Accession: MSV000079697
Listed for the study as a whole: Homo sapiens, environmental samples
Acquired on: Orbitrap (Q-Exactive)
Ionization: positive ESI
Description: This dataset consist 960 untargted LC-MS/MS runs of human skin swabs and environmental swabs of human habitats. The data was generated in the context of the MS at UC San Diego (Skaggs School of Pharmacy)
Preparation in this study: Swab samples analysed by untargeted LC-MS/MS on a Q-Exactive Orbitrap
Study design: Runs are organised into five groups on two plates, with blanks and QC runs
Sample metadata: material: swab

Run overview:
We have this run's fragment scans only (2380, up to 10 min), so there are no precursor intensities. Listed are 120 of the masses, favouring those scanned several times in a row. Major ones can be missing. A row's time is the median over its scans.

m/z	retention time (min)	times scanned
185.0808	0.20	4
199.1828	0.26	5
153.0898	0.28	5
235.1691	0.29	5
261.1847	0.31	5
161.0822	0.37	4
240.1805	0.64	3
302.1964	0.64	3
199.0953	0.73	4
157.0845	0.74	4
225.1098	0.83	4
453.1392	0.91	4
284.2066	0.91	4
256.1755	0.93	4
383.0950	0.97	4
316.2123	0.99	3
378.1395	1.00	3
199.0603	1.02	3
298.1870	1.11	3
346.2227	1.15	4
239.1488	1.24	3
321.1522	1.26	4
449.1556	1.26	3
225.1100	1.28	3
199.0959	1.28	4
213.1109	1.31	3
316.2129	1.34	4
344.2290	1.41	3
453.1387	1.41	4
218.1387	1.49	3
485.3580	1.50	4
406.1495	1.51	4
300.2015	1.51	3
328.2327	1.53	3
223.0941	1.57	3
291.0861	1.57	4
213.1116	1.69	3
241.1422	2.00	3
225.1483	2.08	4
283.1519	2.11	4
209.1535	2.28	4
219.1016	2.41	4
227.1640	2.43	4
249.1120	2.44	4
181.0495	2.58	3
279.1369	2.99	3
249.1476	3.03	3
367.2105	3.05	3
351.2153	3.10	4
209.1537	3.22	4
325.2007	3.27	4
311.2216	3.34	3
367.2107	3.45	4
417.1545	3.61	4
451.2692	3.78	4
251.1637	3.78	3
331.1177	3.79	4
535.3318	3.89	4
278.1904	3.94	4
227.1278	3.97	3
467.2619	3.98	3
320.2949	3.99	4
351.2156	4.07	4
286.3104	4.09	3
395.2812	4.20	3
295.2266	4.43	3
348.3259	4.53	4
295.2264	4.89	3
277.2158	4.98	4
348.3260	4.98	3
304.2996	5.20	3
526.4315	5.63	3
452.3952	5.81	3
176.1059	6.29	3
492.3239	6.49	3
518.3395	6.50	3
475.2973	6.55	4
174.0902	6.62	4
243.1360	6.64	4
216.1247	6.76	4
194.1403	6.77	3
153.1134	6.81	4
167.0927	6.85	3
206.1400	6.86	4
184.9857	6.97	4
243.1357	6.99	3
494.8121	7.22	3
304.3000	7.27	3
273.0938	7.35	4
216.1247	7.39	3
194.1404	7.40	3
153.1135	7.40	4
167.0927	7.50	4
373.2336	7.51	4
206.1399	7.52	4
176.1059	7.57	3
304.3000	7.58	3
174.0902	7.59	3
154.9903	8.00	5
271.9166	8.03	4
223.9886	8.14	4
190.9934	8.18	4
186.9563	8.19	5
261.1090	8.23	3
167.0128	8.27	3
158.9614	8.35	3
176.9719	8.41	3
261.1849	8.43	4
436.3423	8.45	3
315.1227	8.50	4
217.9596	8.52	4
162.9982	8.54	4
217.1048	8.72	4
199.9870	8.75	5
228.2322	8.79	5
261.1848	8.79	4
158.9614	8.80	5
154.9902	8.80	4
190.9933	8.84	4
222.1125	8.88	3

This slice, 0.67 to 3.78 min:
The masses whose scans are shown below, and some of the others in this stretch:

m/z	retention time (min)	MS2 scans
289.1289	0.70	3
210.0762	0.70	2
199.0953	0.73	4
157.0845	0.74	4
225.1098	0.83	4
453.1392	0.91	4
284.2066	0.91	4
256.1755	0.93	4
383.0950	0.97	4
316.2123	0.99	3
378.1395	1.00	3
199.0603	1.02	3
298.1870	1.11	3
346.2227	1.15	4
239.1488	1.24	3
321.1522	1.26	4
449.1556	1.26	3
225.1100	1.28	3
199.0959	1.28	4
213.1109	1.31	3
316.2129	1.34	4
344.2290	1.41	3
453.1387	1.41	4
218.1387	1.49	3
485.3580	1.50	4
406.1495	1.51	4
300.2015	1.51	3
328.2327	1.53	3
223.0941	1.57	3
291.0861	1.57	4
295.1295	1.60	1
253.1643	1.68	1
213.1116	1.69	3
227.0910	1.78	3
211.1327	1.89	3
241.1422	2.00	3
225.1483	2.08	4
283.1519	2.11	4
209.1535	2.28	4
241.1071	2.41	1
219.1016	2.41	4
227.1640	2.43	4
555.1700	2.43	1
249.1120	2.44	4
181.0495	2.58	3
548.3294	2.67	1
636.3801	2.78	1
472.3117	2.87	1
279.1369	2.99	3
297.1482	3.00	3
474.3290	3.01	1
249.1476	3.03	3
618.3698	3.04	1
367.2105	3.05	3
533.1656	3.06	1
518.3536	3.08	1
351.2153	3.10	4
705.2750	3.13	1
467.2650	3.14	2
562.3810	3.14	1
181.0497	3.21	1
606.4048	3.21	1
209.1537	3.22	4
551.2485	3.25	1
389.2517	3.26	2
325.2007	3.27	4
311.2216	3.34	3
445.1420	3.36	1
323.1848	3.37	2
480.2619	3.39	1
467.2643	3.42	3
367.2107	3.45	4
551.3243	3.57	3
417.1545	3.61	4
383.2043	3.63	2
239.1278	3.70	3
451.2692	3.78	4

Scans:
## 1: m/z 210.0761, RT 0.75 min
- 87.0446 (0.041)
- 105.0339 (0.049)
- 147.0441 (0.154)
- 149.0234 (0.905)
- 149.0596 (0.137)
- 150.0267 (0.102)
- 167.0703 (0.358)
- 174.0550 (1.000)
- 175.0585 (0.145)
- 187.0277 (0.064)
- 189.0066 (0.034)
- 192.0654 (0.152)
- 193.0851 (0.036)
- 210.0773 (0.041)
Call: The ion is C10H12NO4+. Estimated probability 1.00.
Peaks:
  87.0446 = C4H7O2+
  105.0339 = C7H5O+
  147.0441 = C9H7O2+ (CH5NO2 lost)
  149.0234 = C8H5O3+ (C2H7NO lost)
  149.0596 = C9H9O2+ (CH3NO2 lost)
  167.0703 = C9H11O3+ (HNCO lost)
  174.0550 = C10H8NO2+ (2 H2O lost)
  192.0654 = C10H10NO3+ (H2O lost)
  210.0773 = precursor

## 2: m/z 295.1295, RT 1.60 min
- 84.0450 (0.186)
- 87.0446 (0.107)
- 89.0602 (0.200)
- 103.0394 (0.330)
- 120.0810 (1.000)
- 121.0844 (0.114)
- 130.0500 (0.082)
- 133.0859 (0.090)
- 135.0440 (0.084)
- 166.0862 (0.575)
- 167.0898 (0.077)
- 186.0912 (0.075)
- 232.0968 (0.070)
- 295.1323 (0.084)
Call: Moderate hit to Glutamylphenylalanine, NC(CCC(=O)NC(Cc1ccccc1)C(=O)O)C(=O)O; C14H18N2O5 as [M+H]+. The formula is firmer than the structure.
Peaks:
  84.0450 = C4H6NO+
  120.0810 = C8H10N+
  130.0500 = C5H8NO3+
  166.0862 = C9H12NO2+
  186.0912 = C12H12NO+
  232.0968 = C13H14NO3+ (CH5NO2 lost)
  295.1323 = precursor

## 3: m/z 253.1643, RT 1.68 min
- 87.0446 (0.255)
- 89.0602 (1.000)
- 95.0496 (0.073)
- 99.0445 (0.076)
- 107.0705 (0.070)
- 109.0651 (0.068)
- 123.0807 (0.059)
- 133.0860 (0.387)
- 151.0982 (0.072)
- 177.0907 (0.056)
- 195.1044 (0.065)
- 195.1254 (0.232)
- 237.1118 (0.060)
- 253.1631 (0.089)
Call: Ion C11H25O6+, likely [M+H]+ of C11H24O6; structure open. Estimated probability 0.98. Class: Organooxygen compounds.
Peaks:
  87.0446 = C4H7O2+
  89.0602 = C4H9O2+
  95.0496 = C6H7O+
  99.0445 = C5H7O2+
  107.0705 = C4H11O3+
  109.0651 = C7H9O+
  123.0807 = C8H11O+
  133.0860 = C6H13O3+
  253.1631 = precursor

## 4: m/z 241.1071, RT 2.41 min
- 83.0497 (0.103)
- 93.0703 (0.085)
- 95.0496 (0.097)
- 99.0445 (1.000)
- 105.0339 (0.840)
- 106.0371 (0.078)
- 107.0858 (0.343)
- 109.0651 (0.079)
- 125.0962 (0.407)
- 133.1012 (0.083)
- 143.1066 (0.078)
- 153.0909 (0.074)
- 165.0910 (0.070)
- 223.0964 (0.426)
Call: Ion C12H17O5+, likely [M+H]+ of C12H16O5; structure open. Estimated probability 0.96. Class: Benzene and substituted derivatives.
Peaks:
  83.0497 = C5H7O+
  93.0703 = C7H9+
  95.0496 = C6H7O+
  99.0445 = C5H7O2+
  105.0339 = C7H5O+
  107.0858 = C8H11+
  109.0651 = C7H9O+
  133.1012 = C10H13+
  143.1066 = C8H15O2+ (C4H2O3 lost)
  153.0909 = C9H13O2+ (C3H4O3 lost)
  165.0910 = C10H13O2+ (C2H4O3 lost)
  223.0964 = C12H15O4+ (H2O lost)
Chance of each structure for C12H16O5 [M+H]+:
  [3-hydroxy-2,2-bis(hydroxymethyl)propyl] benzoate, O=C(OCC(CO)(CO)CO)c1ccccc1 (0.49)
  not listed (0.51)

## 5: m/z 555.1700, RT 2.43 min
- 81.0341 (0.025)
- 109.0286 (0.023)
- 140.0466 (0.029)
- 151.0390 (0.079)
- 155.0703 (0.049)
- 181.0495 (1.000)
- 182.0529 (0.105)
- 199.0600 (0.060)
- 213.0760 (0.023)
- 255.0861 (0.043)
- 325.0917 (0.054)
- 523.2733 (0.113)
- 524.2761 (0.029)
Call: Ion C25H31O14+, likely [M+H]+ of C25H30O14; structure open. Estimated probability 0.95. Class: Tannins.
Peaks:
  151.0390 = C8H7O3+
  155.0703 = C8H11O3+
  181.0495 = C9H9O4+
  199.0600 = C9H11O5+
  255.0861 = C12H15O6+
  325.0917 = C15H17O8+

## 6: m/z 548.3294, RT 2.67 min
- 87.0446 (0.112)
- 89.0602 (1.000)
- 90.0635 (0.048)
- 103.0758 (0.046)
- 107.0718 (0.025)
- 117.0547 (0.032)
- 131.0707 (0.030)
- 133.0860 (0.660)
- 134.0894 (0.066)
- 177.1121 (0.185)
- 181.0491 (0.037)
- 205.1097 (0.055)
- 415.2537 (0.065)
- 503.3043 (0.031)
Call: Ion C23H50NO13+, likely [M+NH4]+ of C23H46O13; structure open. Estimated probability 0.97. Class: Carboxylic acids and derivatives.
Peaks:
  87.0446 = C4H7O2+
  89.0602 = C4H9O2+
  103.0758 = C5H11O2+
  133.0860 = C6H13O3+
  177.1121 = C8H17O4+
  415.2537 = C18H39O10+
Chance of each structure for C23H46O13 [M+NH4]+:
  O=C(O)CCOCCOCCOCCOCCOCCOCCOCCOCCOCCOCCO (0.20)
  COC(=O)COCCOCCOCCOCCOCCOCCOCCOCCOCCOCCO (0.12)
  O=COCCOCCOCCOCCOCCOCCOCCOCCOCCOCCOCCO (in silico) (0.11)
  not listed (0.57)

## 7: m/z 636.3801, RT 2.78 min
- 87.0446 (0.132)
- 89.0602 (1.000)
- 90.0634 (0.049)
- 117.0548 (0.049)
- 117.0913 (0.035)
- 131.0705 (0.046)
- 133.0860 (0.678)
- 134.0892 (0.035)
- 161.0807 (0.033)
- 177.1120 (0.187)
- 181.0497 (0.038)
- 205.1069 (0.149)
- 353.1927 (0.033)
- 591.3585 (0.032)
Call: Ion C27H58NO15+, likely [M+NH4]+ of C27H54O15; structure open. Estimated probability 0.98. Class: Carboxylic acids and derivatives.
Peaks:
  87.0446 = C4H7O2+
  89.0602 = C4H9O2+
  117.0548 = C5H9O3+
  131.0705 = C6H11O3+
  133.0860 = C6H13O3+
  177.1120 = C8H17O4+
  205.1069 = C9H17O5+
Chance of each structure for C27H54O15 [M+NH4]+:
  O=C(O)CCOCCOCCOCCOCCOCCOCCOCCOCCOCCOCCOCCOCCO (0.18)
  COC(=O)COCCOCCOCCOCCOCCOCCOCCOCCOCCOCCOCCOCCO (0.13)
  O=COCCOCCOCCOCCOCCOCCOCCOCCOCCOCCOCCOCCOCCO (in silico) (0.05)
  not listed (0.64)

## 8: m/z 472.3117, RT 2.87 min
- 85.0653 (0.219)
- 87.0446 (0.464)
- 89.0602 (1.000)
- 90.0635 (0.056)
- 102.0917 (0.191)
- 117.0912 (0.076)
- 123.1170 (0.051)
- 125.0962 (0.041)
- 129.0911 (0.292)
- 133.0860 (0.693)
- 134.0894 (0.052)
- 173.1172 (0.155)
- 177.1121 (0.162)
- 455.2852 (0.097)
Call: Ion C21H46NO10+, likely [M+NH4]+ of C21H42O10; structure open. Estimated probability 0.95. Class: Organooxygen compounds.
Peaks:
  85.0653 = C5H9O+
  87.0446 = C4H7O2+
  89.0602 = C4H9O2+
  117.0912 = C6H13O2+
  123.1170 = C9H15+
  129.0911 = C7H13O2+
  133.0860 = C6H13O3+
  173.1172 = C9H17O3+
  177.1121 = C8H17O4+
  455.2852 = C21H43O10+ (NH3 lost)
Chance of each structure for C21H42O10 [M+NH4]+:
  C=CCOCCOCCOCCOCCOCCOCCOCCOCCOCCO (0.46)
  not listed (0.54)

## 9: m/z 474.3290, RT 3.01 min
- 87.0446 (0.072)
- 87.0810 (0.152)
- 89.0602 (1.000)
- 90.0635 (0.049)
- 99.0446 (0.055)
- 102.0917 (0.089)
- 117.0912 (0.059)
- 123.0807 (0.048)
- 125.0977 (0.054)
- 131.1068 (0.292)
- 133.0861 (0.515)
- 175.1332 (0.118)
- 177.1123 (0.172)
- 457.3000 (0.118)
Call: The ion is C21H48NO10+. Estimated probability 1.00.
Peaks:
  87.0446 = C4H7O2+
  87.0810 = C5H11O+
  89.0602 = C4H9O2+
  99.0446 = C5H7O2+
  117.0912 = C6H13O2+
  123.0807 = C8H11O+
  131.1068 = C7H15O2+
  133.0861 = C6H13O3+
  175.1332 = C9H19O3+
  177.1123 = C8H17O4+
  457.3000 = C21H45O10+ (NH3 lost)

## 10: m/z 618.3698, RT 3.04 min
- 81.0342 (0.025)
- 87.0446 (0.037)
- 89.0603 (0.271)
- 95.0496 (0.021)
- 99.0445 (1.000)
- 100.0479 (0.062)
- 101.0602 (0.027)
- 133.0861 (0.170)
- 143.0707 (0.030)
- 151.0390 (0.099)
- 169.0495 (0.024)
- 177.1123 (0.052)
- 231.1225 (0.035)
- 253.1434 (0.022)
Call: Ion C27H56NO14+, likely [M+NH4]+ of C27H52O14; structure open. Estimated probability 0.98. Class: Carboxylic acids and derivatives.
Peaks:
  89.0603 = C4H9O2+
  99.0445 = C5H7O2+
  133.0861 = C6H13O3+
  151.0390 = C8H7O3+
  177.1123 = C8H17O4+
Chance of each structure for C27H52O14 [M+NH4]+:
  C=CC(=O)OCCOCCOCCOCCOCCOCCOCCOCCOCCOCCOCCOCCO (0.50)
  not listed (0.50)

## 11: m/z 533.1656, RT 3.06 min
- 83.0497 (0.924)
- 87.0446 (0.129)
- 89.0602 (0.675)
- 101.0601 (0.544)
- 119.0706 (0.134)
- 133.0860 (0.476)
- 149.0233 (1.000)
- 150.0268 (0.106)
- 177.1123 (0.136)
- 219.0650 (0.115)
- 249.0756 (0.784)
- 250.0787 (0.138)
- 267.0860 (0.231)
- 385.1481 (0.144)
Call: Level 4: C26H28O12 | [M+H]+.
Peaks:
  83.0497 = C5H7O+
  87.0446 = C4H7O2+
  89.0602 = C4H9O2+
  101.0601 = C5H9O2+
  119.0706 = C5H11O3+
  133.0860 = C6H13O3+
  149.0233 = C8H5O3+
  177.1123 = C8H17O4+
  219.0650 = C12H11O4+
  249.0756 = C13H13O5+
  267.0860 = C13H15O6+
  385.1481 = C18H25O9+

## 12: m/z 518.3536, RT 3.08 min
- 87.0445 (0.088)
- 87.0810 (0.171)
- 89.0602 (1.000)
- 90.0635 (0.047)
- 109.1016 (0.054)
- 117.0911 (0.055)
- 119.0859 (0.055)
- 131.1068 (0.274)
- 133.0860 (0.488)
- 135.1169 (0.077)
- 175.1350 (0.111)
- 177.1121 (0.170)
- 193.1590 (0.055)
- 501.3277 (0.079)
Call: Ion C23H52NO11+, likely [M+NH4]+ of C23H48O11; structure open. Estimated probability 0.96. Class: Organooxygen compounds.
Peaks:
  87.0445 = C4H7O2+
  87.0810 = C5H11O+
  89.0602 = C4H9O2+
  109.1016 = C8H13+
  117.0911 = C6H13O2+
  119.0859 = C9H11+
  131.1068 = C7H15O2+
  133.0860 = C6H13O3+
  135.1169 = C10H15+
  175.1350 = C12H17N+•
  177.1121 = C8H17O4+
  193.1590 = C13H21O+
  501.3277 = C23H49O11+ (NH3 lost)
Chance of each structure for C23H48O11 [M+NH4]+:
  CCCOCCOCCOCCOCCOCCOCCOCCOCCOCCOCCO (0.22)
  CC(C)OCCOCCOCCOCCOCCOCCOCCOCCOCCOCCO (0.18)
  not listed (0.60)

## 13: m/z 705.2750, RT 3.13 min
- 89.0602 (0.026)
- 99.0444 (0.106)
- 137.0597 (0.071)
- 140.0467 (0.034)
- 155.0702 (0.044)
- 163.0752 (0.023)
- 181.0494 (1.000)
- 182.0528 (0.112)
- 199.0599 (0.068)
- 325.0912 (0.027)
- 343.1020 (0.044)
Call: The ion is C35H45O15+. Estimated probability 0.99.
Peaks:
  99.0444 = C5H7O2+
  137.0597 = C8H9O2+
  155.0702 = C8H11O3+
  181.0494 = C9H9O4+
  199.0599 = C9H11O5+
  343.1020 = C15H19O9+

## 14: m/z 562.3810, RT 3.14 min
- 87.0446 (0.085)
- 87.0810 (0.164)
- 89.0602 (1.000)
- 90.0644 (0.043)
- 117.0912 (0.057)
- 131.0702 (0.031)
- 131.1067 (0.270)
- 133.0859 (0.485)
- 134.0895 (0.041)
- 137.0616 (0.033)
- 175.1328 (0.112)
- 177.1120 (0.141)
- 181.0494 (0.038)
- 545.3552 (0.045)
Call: Ion C25H56NO12+, likely [M+NH4]+ of C25H52O12; structure open. Estimated probability 0.98. Class: Organooxygen compounds.
Peaks:
  87.0446 = C4H7O2+
  87.0810 = C5H11O+
  89.0602 = C4H9O2+
  117.0912 = C6H13O2+
  131.1067 = C7H15O2+
  133.0859 = C6H13O3+
  175.1328 = C9H19O3+
  177.1120 = C8H17O4+
  545.3552 = C25H53O12+ (NH3 lost)
Chance of each structure for C25H52O12 [M+NH4]+:
  CCCOCCOCCOCCOCCOCCOCCOCCOCCOCCOCCOCCO (0.43)
  CC(C)OCCOCCOCCOCCOCCOCCOCCOCCOCCOCCOCCO (0.24)
  not listed (0.33)

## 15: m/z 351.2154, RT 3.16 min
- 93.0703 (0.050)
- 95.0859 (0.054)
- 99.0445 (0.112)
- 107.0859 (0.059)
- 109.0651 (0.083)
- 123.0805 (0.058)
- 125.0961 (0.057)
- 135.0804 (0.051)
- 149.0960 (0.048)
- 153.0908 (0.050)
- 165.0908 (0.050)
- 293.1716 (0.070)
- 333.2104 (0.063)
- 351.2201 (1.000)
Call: Low-mass fragments fit 123.0805 C8H11O+, 109.0651 C7H9O+, 107.0859 C8H11+, 99.0445 C5H7O2+, 95.0859 C7H11+, 93.0703 C7H9+. Formula: undetermined. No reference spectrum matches.

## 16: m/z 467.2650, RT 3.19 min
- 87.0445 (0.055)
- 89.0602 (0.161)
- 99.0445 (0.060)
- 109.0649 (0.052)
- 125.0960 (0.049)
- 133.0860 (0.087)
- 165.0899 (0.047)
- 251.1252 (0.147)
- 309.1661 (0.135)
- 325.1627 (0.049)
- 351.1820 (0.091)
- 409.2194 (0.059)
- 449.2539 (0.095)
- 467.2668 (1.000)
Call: Mass differences fit H2O to 449.2539. Low-mass fragments fit 133.0860 C6H13O3+, 109.0649 C7H9O+, 99.0445 C5H7O2+, 89.0602 C4H9O2+, 87.0445 C4H7O2+. Possible markers: 133.0860 (polyethylene glycol unit), 89.0602 (polyethylene glycol unit). Formula: undetermined. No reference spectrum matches.

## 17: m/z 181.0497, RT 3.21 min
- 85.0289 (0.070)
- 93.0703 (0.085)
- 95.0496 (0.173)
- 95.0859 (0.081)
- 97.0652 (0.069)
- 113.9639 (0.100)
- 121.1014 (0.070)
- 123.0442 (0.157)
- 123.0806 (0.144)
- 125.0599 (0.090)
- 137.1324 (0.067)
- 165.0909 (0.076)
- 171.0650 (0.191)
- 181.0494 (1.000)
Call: The ion is C9H9O4+. Possibly formed in the source.

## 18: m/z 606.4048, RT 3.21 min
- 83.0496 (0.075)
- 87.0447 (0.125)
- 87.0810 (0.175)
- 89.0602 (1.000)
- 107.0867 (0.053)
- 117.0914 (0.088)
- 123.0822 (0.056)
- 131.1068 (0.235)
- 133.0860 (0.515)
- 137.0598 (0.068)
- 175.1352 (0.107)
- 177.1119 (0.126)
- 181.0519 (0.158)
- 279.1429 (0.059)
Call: Ion C27H60NO13+, likely [M+NH4]+ of C27H56O13; structure open. Estimated probability 0.94. Class: Organooxygen compounds.
Peaks:
  83.0496 = C5H7O+
  87.0447 = C4H7O2+
  87.0810 = C5H11O+
  89.0602 = C4H9O2+
  107.0867 = C8H11+
  117.0914 = C6H13O2+
  131.1068 = C7H15O2+
  133.0860 = C6H13O3+
  137.0598 = C8H9O2+
  175.1352 = C12H17N+•
  177.1119 = C8H17O4+
  181.0519 = C12H7NO+•
  279.1429 = C12H23O7+
Chance of each structure for C27H56O13 [M+NH4]+:
  CCCOCCOCCOCCOCCOCCOCCOCCOCCOCCOCCOCCOCCO (0.28)
  CC(C)OCCOCCOCCOCCOCCOCCOCCOCCOCCOCCOCCOCCO (0.24)
  not listed (0.48)

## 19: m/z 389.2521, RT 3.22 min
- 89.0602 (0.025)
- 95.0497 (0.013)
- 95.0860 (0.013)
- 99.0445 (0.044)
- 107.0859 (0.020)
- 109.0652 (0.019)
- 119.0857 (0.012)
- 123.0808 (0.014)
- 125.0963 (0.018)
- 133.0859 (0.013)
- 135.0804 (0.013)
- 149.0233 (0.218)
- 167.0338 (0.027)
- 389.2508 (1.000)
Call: Low-mass fragments fit 133.0859 C6H13O3+, 123.0808 C8H11O+, 119.0857 C9H11+, 109.0652 C7H9O+, 107.0859 C8H11+, 99.0445 C5H7O2+, 95.0860 C7H11+, 95.0497 C6H7O+, 89.0602 C4H9O2+. Formula: undetermined. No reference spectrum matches.

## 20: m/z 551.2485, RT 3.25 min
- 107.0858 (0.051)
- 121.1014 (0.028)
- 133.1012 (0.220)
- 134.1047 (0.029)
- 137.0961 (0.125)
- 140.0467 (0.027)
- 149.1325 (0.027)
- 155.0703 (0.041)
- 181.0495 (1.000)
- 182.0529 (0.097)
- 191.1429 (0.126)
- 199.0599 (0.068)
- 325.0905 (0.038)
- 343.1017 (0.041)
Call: Ion C28H39O11+, likely [M+H]+ of C28H38O11; structure open. Estimated probability 0.95.
Peaks:
  107.0858 = C8H11+
  133.1012 = C10H13+
  137.0961 = C9H13O+
  155.0703 = C8H11O3+
  181.0495 = C9H9O4+
  191.1429 = C13H19O+
  199.0599 = C9H11O5+
  343.1017 = C15H19O9+
Chance of each structure for C28H38O11 [M+H]+:
  COc1cc(C(=O)OCC2OC(OC(C)C=CC3C(C)=CC(=O)CC3(C)C)C(O)C(O)C2O)cc(OC)c1O (in silico) (0.22)
  not listed (0.78)

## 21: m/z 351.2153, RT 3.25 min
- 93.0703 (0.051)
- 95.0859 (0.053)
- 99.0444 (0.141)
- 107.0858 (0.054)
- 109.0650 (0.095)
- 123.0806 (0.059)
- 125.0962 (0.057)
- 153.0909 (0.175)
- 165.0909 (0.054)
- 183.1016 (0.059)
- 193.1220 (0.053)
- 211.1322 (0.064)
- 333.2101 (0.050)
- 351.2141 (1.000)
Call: Low-mass fragments fit 123.0806 C8H11O+, 109.0650 C7H9O+, 107.0858 C8H11+, 99.0444 C5H7O2+, 95.0859 C7H11+, 93.0703 C7H9+. Formula candidates: C20H31O5+ 0.45. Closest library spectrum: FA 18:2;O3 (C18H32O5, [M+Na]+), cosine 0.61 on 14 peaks; too weak to name it.

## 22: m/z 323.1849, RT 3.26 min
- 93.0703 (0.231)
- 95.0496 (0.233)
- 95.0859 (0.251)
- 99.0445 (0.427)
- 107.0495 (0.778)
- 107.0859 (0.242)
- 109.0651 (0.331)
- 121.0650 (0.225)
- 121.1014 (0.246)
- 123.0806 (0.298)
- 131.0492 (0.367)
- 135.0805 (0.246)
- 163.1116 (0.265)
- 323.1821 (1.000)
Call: Formula candidates: C18H27O5+ 0.85. If C18H27O5+: assigned ions: 163.1116 C11H15O+, 135.0805 C9H11O+, 131.0492 C9H7O+, 123.0806 C8H11O+, 121.1014 C9H13+, 121.0650 C8H9O+, 109.0651 C7H9O+, 107.0859 C8H11+, 107.0495 C7H7O+, 99.0445 C5H7O2+, 95.0859 C7H11+, 95.0496 C6H7O+, 93.0703 C7H9+. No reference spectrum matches. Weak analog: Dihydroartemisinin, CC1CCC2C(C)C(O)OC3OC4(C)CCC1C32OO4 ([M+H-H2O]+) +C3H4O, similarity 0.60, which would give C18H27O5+.

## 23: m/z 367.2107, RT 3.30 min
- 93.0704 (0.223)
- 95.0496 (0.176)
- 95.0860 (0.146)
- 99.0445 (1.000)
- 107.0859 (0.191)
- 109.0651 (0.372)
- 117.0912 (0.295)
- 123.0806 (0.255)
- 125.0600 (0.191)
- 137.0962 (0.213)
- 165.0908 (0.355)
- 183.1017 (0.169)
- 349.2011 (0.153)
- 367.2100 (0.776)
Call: Best ion formula, uncertain: C20H31O6+. A better scan would help confirm this. Estimated probability 0.85.
Peaks:
  93.0704 = C7H9+
  95.0496 = C6H7O+
  95.0860 = C7H11+
  99.0445 = C5H7O2+
  107.0859 = C8H11+
  109.0651 = C7H9O+
  117.0912 = C6H13O2+
  123.0806 = C8H11O+
  125.0600 = C7H9O2+
  137.0962 = C9H13O+
  165.0908 = C10H13O2+
  183.1017 = C10H15O3+
  349.2011 = C20H29O5+ (H2O lost)
  367.2100 = precursor

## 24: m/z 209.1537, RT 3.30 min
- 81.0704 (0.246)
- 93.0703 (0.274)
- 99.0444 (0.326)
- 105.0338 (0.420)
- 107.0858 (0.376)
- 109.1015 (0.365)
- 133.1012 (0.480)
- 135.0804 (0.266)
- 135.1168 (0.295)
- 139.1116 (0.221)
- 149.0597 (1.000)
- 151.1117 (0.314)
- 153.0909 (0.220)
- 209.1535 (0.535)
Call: Ion C13H21O2+, likely [M+H]+ of C13H20O2; structure open. Estimated probability 0.82.
Peaks:
  81.0704 = C6H9+
  93.0703 = C7H9+
  99.0444 = C5H7O2+
  105.0338 = C7H5O+
  107.0858 = C8H11+
  109.1015 = C8H13+
  133.1012 = C10H13+ (C3H8O2 lost)
  135.0804 = C9H11O+ (C4H10O lost)
  135.1168 = C10H15+ (C3H6O2 lost)
  139.1116 = C9H15O+ (C4H6O lost)
  151.1117 = C10H15O+ (C3H6O lost)
  153.0909 = C9H13O2+ (C4H8 lost)
  209.1535 = precursor
Chance of each structure for C13H20O2 [M+H]+:
  CC(=O)C=CC12OC1(C)CCCC2(C)C (0.09)
  CC1=CC(=O)CC(C)(C)C1C=CC(C)O (0.06)
  not listed (0.85)

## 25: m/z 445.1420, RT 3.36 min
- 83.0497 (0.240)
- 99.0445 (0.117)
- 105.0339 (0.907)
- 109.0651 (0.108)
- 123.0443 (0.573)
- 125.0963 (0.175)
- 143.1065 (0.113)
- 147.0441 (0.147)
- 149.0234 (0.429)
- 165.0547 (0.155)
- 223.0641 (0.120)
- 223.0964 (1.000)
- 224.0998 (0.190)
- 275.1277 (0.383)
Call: Low-mass fragments fit 123.0443 C7H7O2+, 109.0651 C7H9O+, 99.0445 C5H7O2+, 83.0497 C5H7O+. Formula candidates: C22H25N2O6S+ 0.48. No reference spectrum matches.

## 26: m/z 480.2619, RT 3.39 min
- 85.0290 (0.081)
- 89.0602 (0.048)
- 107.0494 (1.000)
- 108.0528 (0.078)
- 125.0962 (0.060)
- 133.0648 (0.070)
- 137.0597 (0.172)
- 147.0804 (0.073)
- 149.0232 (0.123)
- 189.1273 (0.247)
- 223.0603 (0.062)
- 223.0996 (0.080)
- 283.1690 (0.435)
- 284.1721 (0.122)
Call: [M+NH4]+ of C25H34O8; a weak lead is OCC1OC(OC(CCCCc2ccc(O)cc2)CCc2ccc(O)cc2)C(O)C(O)C1O or something close to it. Estimated probability 0.67. Class: Diarylheptanoids.
Peaks:
  85.0290 = C4H5O2+
  89.0602 = C4H9O2+
  107.0494 = C7H7O+
  133.0648 = C9H9O+
  137.0597 = C8H9O2+
  147.0804 = C10H11O+
  149.0232 = C8H5O3+
  189.1273 = C13H17O+
  223.0603 = C11H11O5+
  283.1690 = C19H23O2+

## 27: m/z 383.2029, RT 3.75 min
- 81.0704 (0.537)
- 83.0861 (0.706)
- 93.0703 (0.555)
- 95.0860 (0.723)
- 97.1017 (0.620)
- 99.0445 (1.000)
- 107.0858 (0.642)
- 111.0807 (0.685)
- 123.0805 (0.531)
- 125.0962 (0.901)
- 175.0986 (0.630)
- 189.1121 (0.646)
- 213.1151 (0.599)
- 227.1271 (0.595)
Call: Low-mass fragments fit 123.0805 C8H11O+, 111.0807 C7H11O+, 107.0858 C8H11+, 99.0445 C5H7O2+, 97.1017 C7H13+, 95.0860 C7H11+, 93.0703 C7H9+, 83.0861 C6H11+, 81.0704 C6H9+. Formula candidates: C15H31N2O9+ 0.11. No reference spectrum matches.

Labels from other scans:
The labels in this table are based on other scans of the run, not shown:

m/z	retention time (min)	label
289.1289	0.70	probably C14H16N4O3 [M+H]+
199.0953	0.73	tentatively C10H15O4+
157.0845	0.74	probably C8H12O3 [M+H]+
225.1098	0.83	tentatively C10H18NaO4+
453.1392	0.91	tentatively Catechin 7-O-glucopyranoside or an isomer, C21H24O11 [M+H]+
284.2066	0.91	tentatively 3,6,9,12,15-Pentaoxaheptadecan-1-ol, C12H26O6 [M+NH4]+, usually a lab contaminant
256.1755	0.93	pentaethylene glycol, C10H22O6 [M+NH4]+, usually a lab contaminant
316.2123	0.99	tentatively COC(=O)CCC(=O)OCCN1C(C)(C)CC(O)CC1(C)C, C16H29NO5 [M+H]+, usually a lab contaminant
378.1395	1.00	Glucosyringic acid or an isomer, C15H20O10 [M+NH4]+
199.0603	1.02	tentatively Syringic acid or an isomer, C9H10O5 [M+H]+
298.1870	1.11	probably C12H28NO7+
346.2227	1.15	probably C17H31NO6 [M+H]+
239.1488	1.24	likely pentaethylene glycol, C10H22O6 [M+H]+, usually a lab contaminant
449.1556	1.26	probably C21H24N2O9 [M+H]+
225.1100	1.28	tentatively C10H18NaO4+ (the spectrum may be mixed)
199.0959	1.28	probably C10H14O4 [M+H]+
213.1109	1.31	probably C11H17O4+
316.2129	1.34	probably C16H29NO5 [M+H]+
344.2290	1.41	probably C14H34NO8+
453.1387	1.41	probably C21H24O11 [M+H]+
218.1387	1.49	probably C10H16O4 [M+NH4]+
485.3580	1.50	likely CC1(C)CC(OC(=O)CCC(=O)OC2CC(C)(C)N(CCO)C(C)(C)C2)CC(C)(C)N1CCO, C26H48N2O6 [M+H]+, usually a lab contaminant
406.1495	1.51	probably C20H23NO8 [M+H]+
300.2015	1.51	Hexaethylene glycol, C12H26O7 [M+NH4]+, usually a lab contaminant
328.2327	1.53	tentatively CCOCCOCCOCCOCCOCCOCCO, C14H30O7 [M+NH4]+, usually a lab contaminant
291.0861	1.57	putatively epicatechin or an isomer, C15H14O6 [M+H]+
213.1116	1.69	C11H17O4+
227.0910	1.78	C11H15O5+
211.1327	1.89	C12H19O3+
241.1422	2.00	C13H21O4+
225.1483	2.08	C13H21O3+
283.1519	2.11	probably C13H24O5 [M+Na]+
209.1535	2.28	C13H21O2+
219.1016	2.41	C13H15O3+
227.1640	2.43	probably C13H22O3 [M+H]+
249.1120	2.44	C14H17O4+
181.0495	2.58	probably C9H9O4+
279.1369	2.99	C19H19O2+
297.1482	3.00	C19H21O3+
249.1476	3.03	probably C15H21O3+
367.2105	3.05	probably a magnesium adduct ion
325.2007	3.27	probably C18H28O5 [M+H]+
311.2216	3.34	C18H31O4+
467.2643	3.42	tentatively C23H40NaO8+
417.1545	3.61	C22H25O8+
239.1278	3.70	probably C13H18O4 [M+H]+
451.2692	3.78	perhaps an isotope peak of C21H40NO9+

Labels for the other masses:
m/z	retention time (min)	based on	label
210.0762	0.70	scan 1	C10H12NO4+
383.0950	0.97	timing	probably [M+Na]+ of the molecule that gives 378.1395 (Glucosyringic acid or an isomer)
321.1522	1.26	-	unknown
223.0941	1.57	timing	probably [M+Na]+ of the molecule that gives 218.1387 (C10H16O4)
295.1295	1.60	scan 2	tentatively Glutamylphenylalanine or an isomer, C14H18N2O5 [M+H]+
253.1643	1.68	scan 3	probably C11H24O6 [M+H]+
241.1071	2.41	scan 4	probably C12H16O5 [M+H]+
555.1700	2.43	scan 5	probably C25H30O14 [M+H]+
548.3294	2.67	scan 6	probably C23H46O13 [M+NH4]+
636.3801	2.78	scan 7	probably C27H54O15 [M+NH4]+
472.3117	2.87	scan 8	probably C21H42O10 [M+NH4]+
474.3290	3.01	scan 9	C21H48NO10+
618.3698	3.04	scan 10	probably C27H52O14 [M+NH4]+
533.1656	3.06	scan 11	probably C26H28O12 [M+H]+
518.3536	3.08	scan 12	probably C23H48O11 [M+NH4]+
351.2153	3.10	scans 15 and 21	unknown
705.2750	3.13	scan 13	C35H45O15+
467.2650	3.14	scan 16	unknown
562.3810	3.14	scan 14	probably C25H52O12 [M+NH4]+
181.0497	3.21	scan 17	probably C9H9O4+
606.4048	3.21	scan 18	probably C27H56O13 [M+NH4]+
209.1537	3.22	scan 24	probably C13H20O2 [M+H]+
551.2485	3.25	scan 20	probably C28H38O11 [M+H]+
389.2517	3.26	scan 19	unknown
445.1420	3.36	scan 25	unknown
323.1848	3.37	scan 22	unknown
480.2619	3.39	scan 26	tentatively OCC1OC(OC(CCCCc2ccc(O)cc2)CCc2ccc(O)cc2)C(O)C(O)C1O or an isomer, C25H34O8 [M+NH4]+
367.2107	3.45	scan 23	tentatively C20H31O6+
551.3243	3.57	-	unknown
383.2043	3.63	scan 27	unknown

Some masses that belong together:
- At 1.00 min, 2 masses probably come from one molecule, Glucosyringic acid or an isomer (C15H20O10): 378.1395 [M+NH4]+ and 383.0950 [M+Na]+.
- At 1.49 min, 2 masses probably come from one molecule, C10H16O4: 218.1387 [M+NH4]+ and 223.0941 [M+Na]+.